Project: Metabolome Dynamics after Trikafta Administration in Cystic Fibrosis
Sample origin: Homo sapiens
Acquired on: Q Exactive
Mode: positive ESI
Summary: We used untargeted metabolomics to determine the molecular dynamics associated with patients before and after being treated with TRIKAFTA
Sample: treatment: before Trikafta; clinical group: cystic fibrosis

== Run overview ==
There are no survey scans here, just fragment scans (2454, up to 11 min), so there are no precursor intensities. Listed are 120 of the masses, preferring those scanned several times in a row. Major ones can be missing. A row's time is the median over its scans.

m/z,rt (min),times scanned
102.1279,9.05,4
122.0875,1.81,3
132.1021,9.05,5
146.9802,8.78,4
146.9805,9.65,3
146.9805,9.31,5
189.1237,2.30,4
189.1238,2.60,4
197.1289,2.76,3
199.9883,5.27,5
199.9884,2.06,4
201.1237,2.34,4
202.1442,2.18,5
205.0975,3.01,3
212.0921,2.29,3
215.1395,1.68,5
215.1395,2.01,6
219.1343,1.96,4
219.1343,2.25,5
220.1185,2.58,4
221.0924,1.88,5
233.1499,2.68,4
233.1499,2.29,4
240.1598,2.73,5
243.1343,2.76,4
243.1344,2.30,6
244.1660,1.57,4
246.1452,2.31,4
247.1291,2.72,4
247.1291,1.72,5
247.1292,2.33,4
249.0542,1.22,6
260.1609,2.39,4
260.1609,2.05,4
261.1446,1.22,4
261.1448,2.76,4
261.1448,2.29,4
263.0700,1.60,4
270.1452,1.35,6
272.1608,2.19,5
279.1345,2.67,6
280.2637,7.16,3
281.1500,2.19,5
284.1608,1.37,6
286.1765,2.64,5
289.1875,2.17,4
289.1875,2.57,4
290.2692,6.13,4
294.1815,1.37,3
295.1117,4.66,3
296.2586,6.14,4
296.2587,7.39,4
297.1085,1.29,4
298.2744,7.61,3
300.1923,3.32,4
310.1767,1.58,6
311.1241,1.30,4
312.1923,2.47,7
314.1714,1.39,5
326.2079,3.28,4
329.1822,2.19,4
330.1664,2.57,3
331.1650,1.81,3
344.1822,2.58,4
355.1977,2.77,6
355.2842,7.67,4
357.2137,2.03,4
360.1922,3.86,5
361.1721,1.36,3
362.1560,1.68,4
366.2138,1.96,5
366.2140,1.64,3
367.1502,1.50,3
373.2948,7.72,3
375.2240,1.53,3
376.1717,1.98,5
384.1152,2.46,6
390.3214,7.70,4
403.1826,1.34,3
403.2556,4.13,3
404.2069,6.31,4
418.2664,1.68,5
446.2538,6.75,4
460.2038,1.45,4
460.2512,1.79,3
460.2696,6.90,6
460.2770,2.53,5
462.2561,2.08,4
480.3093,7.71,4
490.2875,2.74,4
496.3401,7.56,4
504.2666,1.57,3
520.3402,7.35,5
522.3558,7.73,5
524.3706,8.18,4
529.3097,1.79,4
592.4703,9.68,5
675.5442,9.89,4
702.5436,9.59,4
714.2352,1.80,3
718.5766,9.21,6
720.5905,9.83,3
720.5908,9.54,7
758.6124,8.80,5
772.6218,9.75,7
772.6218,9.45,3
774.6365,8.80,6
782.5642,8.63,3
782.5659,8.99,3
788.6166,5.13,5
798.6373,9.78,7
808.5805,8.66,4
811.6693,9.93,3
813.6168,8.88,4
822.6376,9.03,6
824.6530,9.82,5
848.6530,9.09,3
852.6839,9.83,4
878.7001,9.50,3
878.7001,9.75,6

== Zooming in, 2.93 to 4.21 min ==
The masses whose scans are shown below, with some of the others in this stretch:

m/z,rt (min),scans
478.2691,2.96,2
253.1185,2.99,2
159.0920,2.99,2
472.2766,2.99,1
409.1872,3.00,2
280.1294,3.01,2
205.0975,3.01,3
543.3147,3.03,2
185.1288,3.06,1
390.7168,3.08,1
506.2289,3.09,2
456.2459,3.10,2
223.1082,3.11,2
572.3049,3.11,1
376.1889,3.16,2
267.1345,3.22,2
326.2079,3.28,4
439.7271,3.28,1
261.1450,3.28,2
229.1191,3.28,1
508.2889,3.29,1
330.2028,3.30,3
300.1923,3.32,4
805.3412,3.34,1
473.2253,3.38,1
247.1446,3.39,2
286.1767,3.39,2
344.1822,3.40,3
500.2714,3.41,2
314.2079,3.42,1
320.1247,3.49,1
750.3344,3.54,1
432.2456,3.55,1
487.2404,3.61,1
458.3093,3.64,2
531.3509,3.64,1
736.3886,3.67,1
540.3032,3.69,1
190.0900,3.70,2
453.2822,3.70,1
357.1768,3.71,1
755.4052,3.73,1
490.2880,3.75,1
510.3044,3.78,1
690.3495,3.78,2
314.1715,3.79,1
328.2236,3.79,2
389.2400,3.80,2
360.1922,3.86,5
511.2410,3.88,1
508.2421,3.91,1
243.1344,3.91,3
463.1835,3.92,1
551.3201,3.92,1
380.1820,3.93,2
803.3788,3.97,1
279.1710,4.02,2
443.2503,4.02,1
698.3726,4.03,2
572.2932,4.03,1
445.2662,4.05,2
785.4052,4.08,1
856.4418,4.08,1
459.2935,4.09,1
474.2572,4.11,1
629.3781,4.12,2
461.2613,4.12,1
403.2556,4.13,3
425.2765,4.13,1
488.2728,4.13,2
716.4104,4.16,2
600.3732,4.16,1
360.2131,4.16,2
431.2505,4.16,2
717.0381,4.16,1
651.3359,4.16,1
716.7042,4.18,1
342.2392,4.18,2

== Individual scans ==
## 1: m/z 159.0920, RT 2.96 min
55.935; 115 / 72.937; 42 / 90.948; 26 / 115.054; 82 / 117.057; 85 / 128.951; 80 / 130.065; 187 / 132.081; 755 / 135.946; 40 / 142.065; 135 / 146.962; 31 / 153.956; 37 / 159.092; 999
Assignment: The ion is C10H11N2+. May be an in-source fragment.
Peak assignments:
- 159.092 = C10H11N2+ precursor
- 142.065 = C10H8N+ (NH3 lost)
- 132.081 = C9H10N+ (HCN lost)
- 130.065 = C9H8N+ (CH3N lost)
- 117.057 = C8H7N+•
- 115.054 = C9H7+ (CH4N2 lost)

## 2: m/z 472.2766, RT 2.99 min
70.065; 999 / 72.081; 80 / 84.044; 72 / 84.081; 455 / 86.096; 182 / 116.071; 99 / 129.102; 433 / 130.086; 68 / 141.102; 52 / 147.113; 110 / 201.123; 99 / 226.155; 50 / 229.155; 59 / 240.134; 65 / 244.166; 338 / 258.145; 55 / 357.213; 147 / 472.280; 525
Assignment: Ion C21H38N5O7+, likely [M+H]+ of C21H37N5O7; structure open. Likely class: Polypeptides.
Chance of each structure for C21H37N5O7 [M+H]+:
- CC(C)CC(NC(=O)C(N)CC(=O)O)C(=O)N1CCCC1C(=O)NC(CCCCN)C(=O)O (in silico) 0.08
- CCC(C)C(NC(=O)C(N)CC(=O)O)C(=O)N1CCCC1C(=O)NC(CCCCN)C(=O)O (in silico) 0.05
- something else 0.87
Peak assignments:
- 472.280 = C21H38N5O7+ precursor
- 357.213 = C16H29N4O5+ (C5H9NO2 lost)
- 258.145 = C11H20N3O4+
- 244.166 = C11H22N3O3+
- 240.134 = C11H18N3O3+
- 229.155 = C11H21N2O3+
- 226.155 = C11H20N3O2+
- 201.123 = C9H17N2O3+
- 147.113 = C6H15N2O2+
- 141.102 = C7H13N2O+
- 130.086 = C6H12NO2+
- 129.102 = C6H13N2O+
- 116.071 = C5H10NO2+
- 86.096 = C5H12N+
- 84.081 = C5H10N+
- 84.044 = C4H6NO+
- 72.081 = C4H10N+
- 70.065 = C4H8N+

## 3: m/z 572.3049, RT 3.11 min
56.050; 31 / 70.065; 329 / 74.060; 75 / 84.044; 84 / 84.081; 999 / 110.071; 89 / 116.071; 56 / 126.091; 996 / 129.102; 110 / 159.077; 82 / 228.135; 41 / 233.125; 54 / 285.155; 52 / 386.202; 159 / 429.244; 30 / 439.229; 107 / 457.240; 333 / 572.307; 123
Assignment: Ion C24H42N7O9+, likely [M+H]+ of C24H41N7O9; structure open. This scan alone may not settle the call.
Peak assignments:
- 572.307 = C24H42N7O9+ precursor
- 457.240 = C19H33N6O7+ (C5H9NO2 lost)
- 439.229 = C19H31N6O6+ (C5H11NO3 lost)
- 386.202 = C16H28N5O6+ (C8H14N2O3 lost)
- 233.125 = C8H17N4O4+
- 228.135 = C10H18N3O3+
- 159.077 = C6H11N2O3+
- 129.102 = C6H13N2O+
- 126.091 = C7H12NO+
- 116.071 = C5H10NO2+
- 110.071 = C5H8N3+
- 84.081 = C5H10N+
- 84.044 = C4H6NO+
- 74.060 = C3H8NO+
- 70.065 = C4H8N+

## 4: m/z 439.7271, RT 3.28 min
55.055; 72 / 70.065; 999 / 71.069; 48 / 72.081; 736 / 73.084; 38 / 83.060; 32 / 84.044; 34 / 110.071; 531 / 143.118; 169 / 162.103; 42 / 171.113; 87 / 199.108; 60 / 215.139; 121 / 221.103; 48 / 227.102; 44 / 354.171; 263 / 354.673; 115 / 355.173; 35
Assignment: By mass alone: 171.113 C8H15N2O2+, 143.118 C7H15N2O+, 110.071 C5H8N3+, 72.081 C4H10N+, 70.065 C4H8N+, 55.055 C4H7+. Commonly read as 110.071 (histidine immonium), 70.065 (proline immonium), though other structures fit.

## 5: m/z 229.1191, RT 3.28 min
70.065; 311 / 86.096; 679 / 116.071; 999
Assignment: Ion C10H17N2O4+, likely [M+H]+ of C10H16N2O4; structure open.
Chance of each structure for C10H16N2O4 [M+H]+:
- Pyroglutamylvaline, CC(C)C(NC(=O)C1CCC(=O)N1)C(=O)O 0.24
- Hydroxyprolyl-Proline, O=C(O)C1CCCN1C(=O)C1CC(O)CN1 0.03
- CC(C)C(N)C(=O)N1C(=O)CCC1C(=O)O 0.03
- something else 0.70
Peak assignments:
- 116.071 = C5H10NO2+ (C5H7NO2 lost)
- 86.096 = C5H12N+ (C5H5NO4 lost)
- 70.065 = C4H8N+ (C6H9NO4 lost)

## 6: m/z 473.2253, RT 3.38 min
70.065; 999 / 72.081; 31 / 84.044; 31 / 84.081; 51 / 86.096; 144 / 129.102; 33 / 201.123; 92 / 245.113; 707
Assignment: The ion is C20H33N4O9+. Likely class: Polypeptides. This scan alone may not settle the call.
Peak assignments:
- 245.113 = C10H17N2O5+
- 201.123 = C9H17N2O3+
- 86.096 = C5H12N+
- 84.081 = C5H10N+
- 70.065 = C4H8N+

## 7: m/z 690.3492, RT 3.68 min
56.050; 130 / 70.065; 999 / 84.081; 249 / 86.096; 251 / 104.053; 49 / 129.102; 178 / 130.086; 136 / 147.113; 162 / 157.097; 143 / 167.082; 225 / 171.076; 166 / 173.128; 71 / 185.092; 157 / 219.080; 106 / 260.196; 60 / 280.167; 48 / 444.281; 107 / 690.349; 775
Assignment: Ion C29H52N7O10S+, likely [M+H]+ of C29H51N7O10S; structure open.
Peak assignments:
- 690.349 = C29H52N7O10S+ precursor
- 260.196 = C12H26N3O3+
- 185.092 = C8H13N2O3+
- 173.128 = C8H17N2O2+
- 171.076 = C7H11N2O3+
- 167.082 = C8H11N2O2+
- 157.097 = C7H13N2O2+
- 147.113 = C6H15N2O2+
- 130.086 = C6H12NO2+
- 129.102 = C6H13N2O+
- 104.053 = C4H10NS+
- 86.096 = C5H12N+
- 84.081 = C5H10N+
- 70.065 = C4H8N+
- 56.050 = C3H6N+

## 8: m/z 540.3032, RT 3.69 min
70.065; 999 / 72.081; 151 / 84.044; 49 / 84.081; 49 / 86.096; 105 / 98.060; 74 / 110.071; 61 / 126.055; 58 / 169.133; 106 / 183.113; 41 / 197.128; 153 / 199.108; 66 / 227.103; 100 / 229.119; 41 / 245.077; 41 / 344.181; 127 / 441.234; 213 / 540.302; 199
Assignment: Ion C25H42N5O8+, likely [M+H]+ of C25H41N5O8; structure open.
Peak assignments:
- 540.302 = C25H42N5O8+ precursor
- 441.234 = C20H33N4O7+ (C5H9NO lost)
- 344.181 = C15H26N3O6+ (C10H16N2O2 lost)
- 245.077 = C9H13N2O6+
- 229.119 = C10H17N2O4+
- 227.103 = C10H15N2O4+
- 199.108 = C9H15N2O3+
- 197.128 = C10H17N2O2+
- 183.113 = C9H15N2O2+
- 169.133 = C9H17N2O+
- 126.055 = C6H8NO2+
- 110.071 = C5H8N3+
- 98.060 = C5H8NO+
- 86.096 = C5H12N+
- 84.081 = C5H10N+
- 84.044 = C4H6NO+
- 72.081 = C4H10N+
- 70.065 = C4H8N+

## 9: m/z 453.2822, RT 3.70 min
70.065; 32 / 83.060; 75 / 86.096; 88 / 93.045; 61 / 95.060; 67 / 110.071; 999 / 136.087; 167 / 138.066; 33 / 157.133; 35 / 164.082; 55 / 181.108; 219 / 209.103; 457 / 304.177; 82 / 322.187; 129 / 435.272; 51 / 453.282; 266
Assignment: Ion C21H37N6O5+, likely [M+H]+ of C21H36N6O5; structure open.
Peak assignments:
- 453.282 = C21H37N6O5+ precursor
- 435.272 = C21H35N6O4+ (H2O lost)
- 322.187 = C15H24N5O3+ (C6H13NO2 lost)
- 304.177 = C15H22N5O2+ (C6H15NO3 lost)
- 209.103 = C9H13N4O2+
- 181.108 = C8H13N4O+
- 164.082 = C8H10N3O+
- 136.087 = C7H10N3+
- 110.071 = C5H8N3+
- 95.060 = C5H7N2+
- 93.045 = C5H5N2+
- 86.096 = C5H12N+
- 83.060 = C4H7N2+

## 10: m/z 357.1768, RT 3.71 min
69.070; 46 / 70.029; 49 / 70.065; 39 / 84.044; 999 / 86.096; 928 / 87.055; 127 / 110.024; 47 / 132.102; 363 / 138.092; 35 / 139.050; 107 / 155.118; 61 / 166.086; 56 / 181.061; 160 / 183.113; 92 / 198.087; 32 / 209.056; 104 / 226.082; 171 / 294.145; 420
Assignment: Ion C15H25N4O6+, likely [M+H]+ of C15H24N4O6; structure open.
Peak assignments:
- 294.145 = C14H20N3O4+ (CH5NO2 lost)
- 226.082 = C9H12N3O4+ (C6H13NO2 lost)
- 209.056 = C9H9N2O4+ (C6H16N2O2 lost)
- 183.113 = C9H15N2O2+ (C6H10N2O4 lost)
- 181.061 = C8H9N2O3+ (C7H16N2O3 lost)
- 166.086 = C9H12NO2+ (C6H13N3O4 lost)
- 155.118 = C8H15N2O+
- 139.050 = C6H7N2O2+
- 132.102 = C6H14NO2+
- 110.024 = C5H4NO2+
- 87.055 = C3H7N2O+
- 86.096 = C5H12N+
- 84.044 = C4H6NO+
- 70.029 = C3H4NO+
- 69.070 = C5H9+

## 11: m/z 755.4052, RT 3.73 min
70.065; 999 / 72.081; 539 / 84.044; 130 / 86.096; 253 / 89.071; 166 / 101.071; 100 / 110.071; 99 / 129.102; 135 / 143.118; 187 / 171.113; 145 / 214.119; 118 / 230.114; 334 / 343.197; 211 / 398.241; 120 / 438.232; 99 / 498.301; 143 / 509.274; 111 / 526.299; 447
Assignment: Ion C32H55N10O11+, likely [M+H]+ of C32H54N10O11; structure open.
Peak assignments:
- 230.114 = C9H16N3O4+
- 214.119 = C9H16N3O3+
- 171.113 = C8H15N2O2+
- 143.118 = C7H15N2O+
- 129.102 = C6H13N2O+
- 110.071 = C5H8N3+
- 101.071 = C4H9N2O+
- 89.071 = C3H9N2O+
- 86.096 = C5H12N+
- 84.044 = C4H6NO+
- 72.081 = C4H10N+
- 70.065 = C4H8N+

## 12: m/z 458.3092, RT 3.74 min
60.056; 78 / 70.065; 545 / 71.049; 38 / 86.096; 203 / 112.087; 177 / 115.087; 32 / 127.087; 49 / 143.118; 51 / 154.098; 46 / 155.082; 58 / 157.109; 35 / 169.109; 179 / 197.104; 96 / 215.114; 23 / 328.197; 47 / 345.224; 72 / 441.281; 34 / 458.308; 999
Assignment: Ion C20H40N7O5+, likely [M+H]+ of C20H39N7O5; structure open.
Peak assignments:
- 458.308 = C20H40N7O5+ precursor
- 441.281 = C20H37N6O5+ (NH3 lost)
- 345.224 = C14H29N6O4+ (C6H11NO lost)
- 328.197 = C14H26N5O4+ (C6H14N2O lost)
- 215.114 = C8H15N4O3+
- 197.104 = C8H13N4O2+
- 169.109 = C7H13N4O+
- 157.109 = C6H13N4O+
- 155.082 = C7H11N2O2+
- 154.098 = C7H12N3O+
- 143.118 = C7H15N2O+
- 127.087 = C6H11N2O+
- 115.087 = C5H11N2O+
- 112.087 = C5H10N3+
- 86.096 = C5H12N+
- 71.049 = C4H7O+
- 70.065 = C4H8N+

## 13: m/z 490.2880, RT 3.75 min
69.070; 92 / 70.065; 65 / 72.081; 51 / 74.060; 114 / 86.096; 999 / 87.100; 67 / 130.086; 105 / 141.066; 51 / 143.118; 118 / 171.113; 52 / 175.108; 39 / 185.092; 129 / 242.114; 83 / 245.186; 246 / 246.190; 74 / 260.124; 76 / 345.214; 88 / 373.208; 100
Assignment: Ion C21H40N5O8+, likely [M+H]+ of C21H39N5O8; structure open.
Peak assignments:
- 373.208 = C16H29N4O6+ (C5H11NO2 lost)
- 345.214 = C15H29N4O5+ (C6H11NO3 lost)
- 260.124 = C10H18N3O5+
- 245.186 = C12H25N2O3+
- 242.114 = C10H16N3O4+
- 185.092 = C8H13N2O3+
- 171.113 = C8H15N2O2+
- 143.118 = C7H15N2O+
- 141.066 = C6H9N2O2+
- 130.086 = C6H12NO2+
- 86.096 = C5H12N+
- 74.060 = C3H8NO+
- 72.081 = C4H10N+
- 70.065 = C4H8N+
- 69.070 = C5H9+

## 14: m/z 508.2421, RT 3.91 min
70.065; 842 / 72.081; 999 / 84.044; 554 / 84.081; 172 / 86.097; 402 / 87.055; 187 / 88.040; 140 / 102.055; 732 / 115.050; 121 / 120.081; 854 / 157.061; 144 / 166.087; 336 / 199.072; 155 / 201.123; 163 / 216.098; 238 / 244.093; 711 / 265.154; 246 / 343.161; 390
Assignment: Ion C23H34N5O8+, likely [M+H]+ of C23H33N5O8; structure open.
Peak assignments:
- 343.161 = C14H23N4O6+ (C9H11NO2 lost)
- 244.093 = C9H14N3O5+
- 216.098 = C8H14N3O4+
- 201.123 = C9H17N2O3+
- 199.072 = C8H11N2O4+
- 166.087 = C9H12NO2+
- 157.061 = C6H9N2O3+
- 120.081 = C8H10N+
- 115.050 = C4H7N2O2+
- 102.055 = C4H8NO2+
- 88.040 = C3H6NO2+
- 87.055 = C3H7N2O+
- 86.097 = C5H12N+
- 84.081 = C5H10N+
- 84.044 = C4H6NO+
- 72.081 = C4H10N+
- 70.065 = C4H8N+

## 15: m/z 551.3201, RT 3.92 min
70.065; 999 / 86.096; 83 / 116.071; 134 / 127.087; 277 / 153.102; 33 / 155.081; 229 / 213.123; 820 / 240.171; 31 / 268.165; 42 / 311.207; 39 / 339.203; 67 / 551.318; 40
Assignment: Best ion formula, uncertain: C26H43N6O7+.
Peak assignments:
- 551.318 = C26H43N6O7+ precursor
- 339.203 = C16H27N4O4+
- 268.165 = C13H22N3O3+
- 213.123 = C10H17N2O3+
- 155.081 = C7H11N2O2+
- 127.087 = C6H11N2O+
- 116.071 = C5H10NO2+
- 86.096 = C5H12N+
- 70.065 = C4H8N+

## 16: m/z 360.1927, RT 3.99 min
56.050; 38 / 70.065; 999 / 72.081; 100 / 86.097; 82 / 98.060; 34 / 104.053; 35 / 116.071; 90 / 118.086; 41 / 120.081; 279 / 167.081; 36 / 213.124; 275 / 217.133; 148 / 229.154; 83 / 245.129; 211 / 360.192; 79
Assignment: Likely Phe-Pro-Pro, NC(Cc1ccccc1)C(=O)N1CCCC1C(=O)N1CCCC1C(=O)O or a close isomer (C19H25N3O4, [M+H]+).
Peak assignments:
- 360.192 = C19H26N3O4+ precursor
- 245.129 = C14H17N2O2+ (C5H9NO2 lost)
- 229.154 = C11H21N2O3+ (C8H5NO lost)
- 217.133 = C13H17N2O+ (C6H9NO3 lost)
- 213.124 = C10H17N2O3+ (C9H9NO lost)
- 120.081 = C8H10N+
- 118.086 = C5H12NO2+
- 116.071 = C5H10NO2+
- 86.097 = C5H12N+
- 72.081 = C4H10N+
- 70.065 = C4H8N+

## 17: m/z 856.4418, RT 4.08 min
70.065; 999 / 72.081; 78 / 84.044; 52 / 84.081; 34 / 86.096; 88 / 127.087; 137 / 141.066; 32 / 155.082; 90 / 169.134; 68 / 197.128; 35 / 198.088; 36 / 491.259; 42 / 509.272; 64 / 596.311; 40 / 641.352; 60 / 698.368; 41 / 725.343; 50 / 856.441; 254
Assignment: By mass alone: 169.134 C9H17N2O+, 155.082 C7H11N2O2+, 127.087 C6H11N2O+, 86.096 C5H12N+, 84.044 C4H6NO+, 72.081 C4H10N+, 70.065 C4H8N+. Commonly read as 70.065 (proline immonium), though other structures fit.

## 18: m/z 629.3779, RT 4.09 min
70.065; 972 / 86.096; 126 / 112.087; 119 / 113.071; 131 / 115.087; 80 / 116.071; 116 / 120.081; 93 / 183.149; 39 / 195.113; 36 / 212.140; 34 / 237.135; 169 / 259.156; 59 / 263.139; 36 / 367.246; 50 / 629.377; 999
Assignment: Ion C31H49N8O6+, likely [M+H]+ of C31H48N8O6; structure open. Likely class: Polypeptides.
Chance of each structure for C31H48N8O6 [M+H]+:
- CC(C)CC(N)C(=O)N1CCCC1C(=O)NC(CCCNC(=N)N)C(=O)NC(Cc1ccccc1)C(=O)N1CCCC1C(=O)O (in silico) 0.09
- CCC(C)C(N)C(=O)N1CCCC1C(=O)NC(CCCNC(=N)N)C(=O)NC(Cc1ccccc1)C(=O)N1CCCC1C(=O)O (in silico) 0.04
- something else 0.87
Peak assignments:
- 629.377 = C31H49N8O6+ precursor
- 367.246 = C17H31N6O3+
- 259.156 = C14H19N4O+
- 237.135 = C11H17N4O2+
- 120.081 = C8H10N+
- 116.071 = C5H10NO2+
- 115.087 = C5H11N2O+
- 113.071 = C5H9N2O+
- 112.087 = C5H10N3+
- 86.096 = C5H12N+
- 70.065 = C4H8N+

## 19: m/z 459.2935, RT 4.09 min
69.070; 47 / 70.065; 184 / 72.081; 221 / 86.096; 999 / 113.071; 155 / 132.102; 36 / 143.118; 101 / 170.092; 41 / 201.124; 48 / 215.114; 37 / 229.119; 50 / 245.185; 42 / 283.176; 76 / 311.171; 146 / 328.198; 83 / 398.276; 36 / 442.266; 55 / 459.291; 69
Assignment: Ion C20H39N6O6+, likely [M+H]+ of C20H38N6O6; structure open.
Peak assignments:
- 459.291 = C20H39N6O6+ precursor
- 442.266 = C20H36N5O6+ (NH3 lost)
- 328.198 = C14H26N5O4+ (C6H13NO2 lost)
- 311.171 = C14H23N4O4+ (C6H16N2O2 lost)
- 283.176 = C13H23N4O3+ (C7H16N2O3 lost)
- 245.185 = C12H25N2O3+
- 229.119 = C10H17N2O4+
- 201.124 = C9H17N2O3+
- 170.092 = C7H12N3O2+
- 143.118 = C7H15N2O+
- 113.071 = C5H9N2O+
- 86.096 = C5H12N+
- 72.081 = C4H10N+
- 70.065 = C4H8N+
- 69.070 = C5H9+

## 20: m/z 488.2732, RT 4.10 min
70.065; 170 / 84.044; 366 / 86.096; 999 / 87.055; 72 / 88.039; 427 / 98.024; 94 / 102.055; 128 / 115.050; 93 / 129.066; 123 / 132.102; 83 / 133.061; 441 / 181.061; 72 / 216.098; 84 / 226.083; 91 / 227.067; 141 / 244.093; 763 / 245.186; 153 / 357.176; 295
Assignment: [M+H]+ of C21H37N5O8; a weak lead is Asp-Leu-Leu-Gln, CC(C)CC(NC(=O)C(N)CC(=O)O)C(=O)NC(CC(C)C)C(=O)NC(CCC(N)=O)C(=O)O or something close to it.
Peak assignments:
- 357.176 = C15H25N4O6+ (C6H13NO2 lost)
- 245.186 = C12H25N2O3+
- 244.093 = C9H14N3O5+
- 227.067 = C9H11N2O5+
- 226.083 = C9H12N3O4+
- 216.098 = C8H14N3O4+
- 181.061 = C8H9N2O3+
- 133.061 = C4H9N2O3+
- 132.102 = C6H14NO2+
- 129.066 = C5H9N2O2+
- 115.050 = C4H7N2O2+
- 102.055 = C4H8NO2+
- 98.024 = C4H4NO2+
- 88.039 = C3H6NO2+
- 87.055 = C3H7N2O+
- 86.096 = C5H12N+
- 84.044 = C4H6NO+
- 70.065 = C4H8N+

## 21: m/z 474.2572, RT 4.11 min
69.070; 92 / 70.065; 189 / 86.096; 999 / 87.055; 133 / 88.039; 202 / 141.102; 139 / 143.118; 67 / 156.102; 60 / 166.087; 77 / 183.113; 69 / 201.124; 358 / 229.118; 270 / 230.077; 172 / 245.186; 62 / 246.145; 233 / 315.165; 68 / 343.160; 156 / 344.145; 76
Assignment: Ion C20H36N5O8+, likely [M+H]+ of C20H35N5O8; structure open.
Peak assignments:
- 344.145 = C14H22N3O7+ (C6H14N2O lost)
- 343.160 = C14H23N4O6+ (C6H13NO2 lost)
- 315.165 = C13H23N4O5+ (C7H13NO3 lost)
- 246.145 = C10H20N3O4+
- 245.186 = C12H25N2O3+
- 230.077 = C8H12N3O5+
- 229.118 = C10H17N2O4+
- 201.124 = C9H17N2O3+
- 183.113 = C9H15N2O2+
- 166.087 = C9H12NO2+
- 156.102 = C8H14NO2+
- 143.118 = C7H15N2O+
- 141.102 = C7H13N2O+
- 88.039 = C3H6NO2+
- 87.055 = C3H7N2O+
- 86.096 = C5H12N+
- 70.065 = C4H8N+
- 69.070 = C5H9+

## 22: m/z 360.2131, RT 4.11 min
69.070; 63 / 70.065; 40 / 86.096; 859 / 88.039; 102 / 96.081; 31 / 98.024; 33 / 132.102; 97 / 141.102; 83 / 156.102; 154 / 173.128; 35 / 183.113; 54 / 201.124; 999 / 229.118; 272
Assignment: Ion C16H30N3O6+, likely [M+H]+ of C16H29N3O6; structure open.
Chance of each structure for C16H29N3O6 [M+H]+:
- Asp-Ile-Ile, CCC(C)C(NC(=O)C(NC(=O)C(N)CC(=O)O)C(C)CC)C(=O)O 0.11
- Asp-Leu-Ile, CCC(C)C(NC(=O)C(CC(C)C)NC(=O)C(N)CC(=O)O)C(=O)O 0.08
- Asp-Leu-Leu, CC(C)CC(NC(=O)C(CC(C)C)NC(=O)C(N)CC(=O)O)C(=O)O 0.07
- Asp-Ile-Leu, CCC(C)C(NC(=O)C(N)CC(=O)O)C(=O)NC(CC(C)C)C(=O)O 0.07
- something else 0.67
Peak assignments:
- 229.118 = C10H17N2O4+ (C6H13NO2 lost)
- 201.124 = C9H17N2O3+ (C7H13NO3 lost)
- 183.113 = C9H15N2O2+ (C7H15NO4 lost)
- 156.102 = C8H14NO2+
- 141.102 = C7H13N2O+
- 132.102 = C6H14NO2+
- 88.039 = C3H6NO2+
- 86.096 = C5H12N+
- 69.070 = C5H9+

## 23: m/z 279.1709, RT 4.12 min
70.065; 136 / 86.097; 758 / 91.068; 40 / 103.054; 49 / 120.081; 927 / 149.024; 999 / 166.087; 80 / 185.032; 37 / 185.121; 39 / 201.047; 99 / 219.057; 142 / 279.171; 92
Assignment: Ion C15H23N2O3+, likely [M+H]+ of C15H22N2O3; structure open. Likely class: Carboxylic acids and derivatives.
Chance of each structure for C15H22N2O3 [M+H]+:
- H-Leu-Phe-OH, CC(C)CC(N)C(=O)NC(Cc1ccccc1)C(=O)O 0.12
- H-Phe-Leu-OH, CC(C)CC(NC(=O)C(N)Cc1ccccc1)C(=O)O 0.06
- H-Ile-Phe, CCC(C)C(N)C(=O)NC(Cc1ccccc1)C(=O)O 0.05
- Phenylalanylisoleucine, CCC(C)C(NC(=O)C(N)Cc1ccccc1)C(=O)O 0.03
- something else 0.74
Peak assignments:
- 279.171 = C15H23N2O3+ precursor
- 166.087 = C9H12NO2+ (C6H11NO lost)
- 149.024 = C8H5O3+ (C7H18N2 lost)
- 120.081 = C8H10N+ (C7H13NO3 lost)
- 103.054 = C8H7+ (C7H16N2O3 lost)
- 86.097 = C5H12N+ (C10H11NO3 lost)
- 70.065 = C4H8N+

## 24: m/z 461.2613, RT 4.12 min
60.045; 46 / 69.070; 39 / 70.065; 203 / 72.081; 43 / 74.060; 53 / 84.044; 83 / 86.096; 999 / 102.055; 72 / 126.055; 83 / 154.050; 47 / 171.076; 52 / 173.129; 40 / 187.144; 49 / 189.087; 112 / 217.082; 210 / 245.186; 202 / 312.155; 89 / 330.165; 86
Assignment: Ion C20H37N4O8+, likely [M+H]+ of C20H36N4O8; structure open.
Peak assignments:
- 330.165 = C14H24N3O6+ (C6H13NO2 lost)
- 312.155 = C14H22N3O5+ (C6H15NO3 lost)
- 245.186 = C12H25N2O3+
- 217.082 = C8H13N2O5+
- 189.087 = C7H13N2O4+
- 187.144 = C9H19N2O2+
- 173.129 = C8H17N2O2+
- 171.076 = C7H11N2O3+
- 154.050 = C7H8NO3+
- 126.055 = C6H8NO2+
- 102.055 = C4H8NO2+
- 86.096 = C5H12N+
- 84.044 = C4H6NO+
- 74.060 = C3H8NO+
- 72.081 = C4H10N+
- 70.065 = C4H8N+
- 60.045 = C2H6NO+

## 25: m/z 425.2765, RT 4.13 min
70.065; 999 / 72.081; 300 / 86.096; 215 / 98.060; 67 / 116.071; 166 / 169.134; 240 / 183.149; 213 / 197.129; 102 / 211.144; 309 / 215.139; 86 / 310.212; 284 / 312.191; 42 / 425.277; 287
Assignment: Ion C21H37N4O5+, likely [M+H]+ of C21H36N4O5; structure open.
Chance of each structure for C21H36N4O5 [M+H]+:
- CC(C)CC(N)C(=O)N1CCCC1C(=O)NC(C(=O)N1CCCC1C(=O)O)C(C)C (in silico) 0.11
- CCC(C)C(N)C(=O)N1CCCC1C(=O)NC(C(=O)N1CCCC1C(=O)O)C(C)C (in silico) 0.03
- something else 0.86
Peak assignments:
- 425.277 = C21H37N4O5+ precursor
- 312.191 = C15H26N3O4+ (C6H11NO lost)
- 310.212 = C16H28N3O3+ (C5H9NO2 lost)
- 215.139 = C10H19N2O3+
- 211.144 = C11H19N2O2+
- 197.129 = C10H17N2O2+
- 183.149 = C10H19N2O+
- 169.134 = C9H17N2O+
- 116.071 = C5H10NO2+
- 98.060 = C5H8NO+
- 86.096 = C5H12N+
- 72.081 = C4H10N+
- 70.065 = C4H8N+

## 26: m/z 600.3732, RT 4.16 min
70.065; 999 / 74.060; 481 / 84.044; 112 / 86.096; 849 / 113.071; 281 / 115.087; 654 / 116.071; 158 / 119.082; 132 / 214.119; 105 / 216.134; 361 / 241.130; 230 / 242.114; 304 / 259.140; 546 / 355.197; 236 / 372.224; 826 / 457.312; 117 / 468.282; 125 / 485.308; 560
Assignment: Ion C27H50N7O8+, likely [M+H]+ of C27H49N7O8; structure open.
Peak assignments:
- 485.308 = C22H41N6O6+ (C5H9NO2 lost)
- 468.282 = C22H38N5O6+ (C5H12N2O2 lost)
- 372.224 = C16H30N5O5+
- 355.197 = C16H27N4O5+
- 259.140 = C10H19N4O4+
- 242.114 = C10H16N3O4+
- 241.130 = C10H17N4O3+
- 216.134 = C9H18N3O3+
- 214.119 = C9H16N3O3+
- 119.082 = C4H11N2O2+
- 116.071 = C5H10NO2+
- 115.087 = C5H11N2O+
- 113.071 = C5H9N2O+
- 86.096 = C5H12N+
- 84.044 = C4H6NO+
- 74.060 = C3H8NO+
- 70.065 = C4H8N+

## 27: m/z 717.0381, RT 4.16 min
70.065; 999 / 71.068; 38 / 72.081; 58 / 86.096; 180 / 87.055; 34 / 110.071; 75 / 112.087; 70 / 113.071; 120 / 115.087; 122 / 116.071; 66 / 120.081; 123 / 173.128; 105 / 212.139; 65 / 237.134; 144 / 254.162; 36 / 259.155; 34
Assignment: By mass alone: 173.128 C8H17N2O2+, 120.081 C8H10N+, 116.071 C5H10NO2+, 115.087 C5H11N2O+, 113.071 C5H9N2O+, 112.087 C5H10N3+, 110.071 C5H8N3+, 86.096 C5H12N+, 72.081 C4H10N+, 70.065 C4H8N+. Commonly read as 86.096 (leucine or isoleucine immonium), 70.065 (proline immonium), though other structures fit.

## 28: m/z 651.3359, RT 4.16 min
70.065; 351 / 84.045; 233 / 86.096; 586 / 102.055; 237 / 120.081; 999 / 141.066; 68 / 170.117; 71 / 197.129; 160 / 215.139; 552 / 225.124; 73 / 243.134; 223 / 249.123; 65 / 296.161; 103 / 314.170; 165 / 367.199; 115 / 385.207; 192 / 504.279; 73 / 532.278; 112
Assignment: Ion C30H47N6O10+, likely [M+H]+ of C30H46N6O10; structure open.
Chance of each structure for C30H46N6O10 [M+H]+:
- CC(C)CC(NC(=O)C(N)CCC(=O)O)C(=O)NC(C)C(=O)NC(C)C(=O)NC(Cc1ccccc1)C(=O)NC(C(=O)O)C(C)O (in silico) 0.12
- something else 0.88
Peak assignments:
- 367.199 = C17H27N4O5+
- 314.170 = C14H24N3O5+
- 296.161 = C14H22N3O4+
- 249.123 = C13H17N2O3+
- 243.134 = C11H19N2O4+
- 225.124 = C11H17N2O3+
- 215.139 = C10H19N2O3+
- 197.129 = C10H17N2O2+
- 170.117 = C9H16NO2+
- 141.066 = C6H9N2O2+
- 120.081 = C8H10N+
- 102.055 = C4H8NO2+
- 86.096 = C5H12N+
- 84.045 = C4H6NO+
- 70.065 = C4H8N+

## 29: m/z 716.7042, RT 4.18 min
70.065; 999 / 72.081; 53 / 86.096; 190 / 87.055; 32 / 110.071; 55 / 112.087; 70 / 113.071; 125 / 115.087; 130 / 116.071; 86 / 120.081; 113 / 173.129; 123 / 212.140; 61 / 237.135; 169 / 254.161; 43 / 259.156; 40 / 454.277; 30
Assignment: By mass alone: 173.129 C8H17N2O2+, 120.081 C8H10N+, 116.071 C5H10NO2+, 115.087 C5H11N2O+, 113.071 C5H9N2O+, 112.087 C5H10N3+, 110.071 C5H8N3+, 86.096 C5H12N+, 72.081 C4H10N+, 70.065 C4H8N+. Commonly read as 86.096 (leucine or isoleucine immonium), 70.065 (proline immonium), though other structures fit. Candidate ion formulas, none certain: C49H91NNa+, score 0.16.

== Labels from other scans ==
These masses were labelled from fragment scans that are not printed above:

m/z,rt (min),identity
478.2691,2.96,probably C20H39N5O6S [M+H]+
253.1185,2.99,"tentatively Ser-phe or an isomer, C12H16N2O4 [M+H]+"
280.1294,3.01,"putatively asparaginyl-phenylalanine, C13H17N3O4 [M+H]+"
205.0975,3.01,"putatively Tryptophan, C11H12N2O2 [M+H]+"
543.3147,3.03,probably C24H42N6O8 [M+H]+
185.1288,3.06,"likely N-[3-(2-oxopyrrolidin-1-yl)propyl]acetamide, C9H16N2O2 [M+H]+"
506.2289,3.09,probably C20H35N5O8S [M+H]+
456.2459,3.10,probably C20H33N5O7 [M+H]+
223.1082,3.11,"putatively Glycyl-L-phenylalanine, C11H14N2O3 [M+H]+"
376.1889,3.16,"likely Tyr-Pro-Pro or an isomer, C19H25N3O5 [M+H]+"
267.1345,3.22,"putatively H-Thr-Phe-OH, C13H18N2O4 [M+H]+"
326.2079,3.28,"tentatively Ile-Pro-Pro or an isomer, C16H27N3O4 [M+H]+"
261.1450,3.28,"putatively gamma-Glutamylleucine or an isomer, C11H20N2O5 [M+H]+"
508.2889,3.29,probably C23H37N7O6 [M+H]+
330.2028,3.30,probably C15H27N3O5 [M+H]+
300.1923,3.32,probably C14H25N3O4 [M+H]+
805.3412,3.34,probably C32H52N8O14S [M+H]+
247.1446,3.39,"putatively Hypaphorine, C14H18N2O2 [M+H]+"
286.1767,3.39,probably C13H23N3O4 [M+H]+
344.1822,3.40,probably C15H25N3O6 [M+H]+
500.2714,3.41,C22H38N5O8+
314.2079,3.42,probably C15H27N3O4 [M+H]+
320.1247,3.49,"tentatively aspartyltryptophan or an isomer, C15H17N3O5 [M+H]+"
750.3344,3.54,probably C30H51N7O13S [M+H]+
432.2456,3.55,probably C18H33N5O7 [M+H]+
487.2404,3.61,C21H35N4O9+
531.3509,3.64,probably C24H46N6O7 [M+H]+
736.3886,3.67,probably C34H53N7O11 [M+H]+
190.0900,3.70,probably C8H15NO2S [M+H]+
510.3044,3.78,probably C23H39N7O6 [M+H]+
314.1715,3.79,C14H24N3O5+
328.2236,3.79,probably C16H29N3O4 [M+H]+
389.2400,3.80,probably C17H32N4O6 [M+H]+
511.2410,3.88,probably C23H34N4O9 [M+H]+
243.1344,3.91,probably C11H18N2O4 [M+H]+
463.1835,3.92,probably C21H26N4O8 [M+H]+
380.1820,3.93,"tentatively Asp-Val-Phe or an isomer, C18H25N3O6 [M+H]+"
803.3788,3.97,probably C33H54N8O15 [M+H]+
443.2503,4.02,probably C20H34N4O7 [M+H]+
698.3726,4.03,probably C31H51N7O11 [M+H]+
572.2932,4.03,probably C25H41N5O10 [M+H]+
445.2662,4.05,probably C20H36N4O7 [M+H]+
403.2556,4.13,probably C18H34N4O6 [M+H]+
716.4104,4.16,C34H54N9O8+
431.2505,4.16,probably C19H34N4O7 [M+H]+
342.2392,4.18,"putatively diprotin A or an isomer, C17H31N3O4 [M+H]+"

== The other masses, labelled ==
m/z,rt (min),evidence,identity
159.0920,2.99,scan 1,C10H11N2+
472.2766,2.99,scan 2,probably C21H37N5O7 [M+H]+
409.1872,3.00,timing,probably [2M+H]+ of the molecule that gives 205.0975 (putatively Tryptophan)
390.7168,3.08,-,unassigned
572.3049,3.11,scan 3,probably C24H41N7O9 [M+H]+
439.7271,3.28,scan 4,unassigned
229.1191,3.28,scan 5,probably C10H16N2O4 [M+H]+
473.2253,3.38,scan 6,probably C20H33N4O9+
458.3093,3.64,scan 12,probably C20H39N7O5 [M+H]+
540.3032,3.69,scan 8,probably C25H41N5O8 [M+H]+
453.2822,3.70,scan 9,probably C21H36N6O5 [M+H]+
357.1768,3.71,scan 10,probably C15H24N4O6 [M+H]+
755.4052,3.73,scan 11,probably C32H54N10O11 [M+H]+
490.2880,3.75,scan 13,probably C21H39N5O8 [M+H]+
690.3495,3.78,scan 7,probably C29H51N7O10S [M+H]+
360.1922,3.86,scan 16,"likely Phe-Pro-Pro or an isomer, C19H25N3O4 [M+H]+"
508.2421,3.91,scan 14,probably C23H33N5O8 [M+H]+
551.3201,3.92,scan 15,tentatively C26H43N6O7+
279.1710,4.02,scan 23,probably C15H22N2O3 [M+H]+
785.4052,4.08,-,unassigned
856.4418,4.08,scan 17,unassigned
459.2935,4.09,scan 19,probably C20H38N6O6 [M+H]+
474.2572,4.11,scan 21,probably C20H35N5O8 [M+H]+
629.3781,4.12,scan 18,probably C31H48N8O6 [M+H]+
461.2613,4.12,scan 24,probably C20H36N4O8 [M+H]+
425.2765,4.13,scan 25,probably C21H36N4O5 [M+H]+
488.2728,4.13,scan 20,"tentatively Asp-Leu-Leu-Gln or an isomer, C21H37N5O8 [M+H]+"
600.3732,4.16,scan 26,probably C27H49N7O8 [M+H]+
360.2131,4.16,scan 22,probably C16H29N3O6 [M+H]+
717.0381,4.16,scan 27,unassigned
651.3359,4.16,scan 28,probably C30H46N6O10 [M+H]+
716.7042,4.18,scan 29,unassigned

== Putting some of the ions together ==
- At 3.01 min, 2 masses probably come from one molecule, putatively Tryptophan (C11H12N2O2): 205.0975 [M+H]+ and 409.1872 [2M+H]+.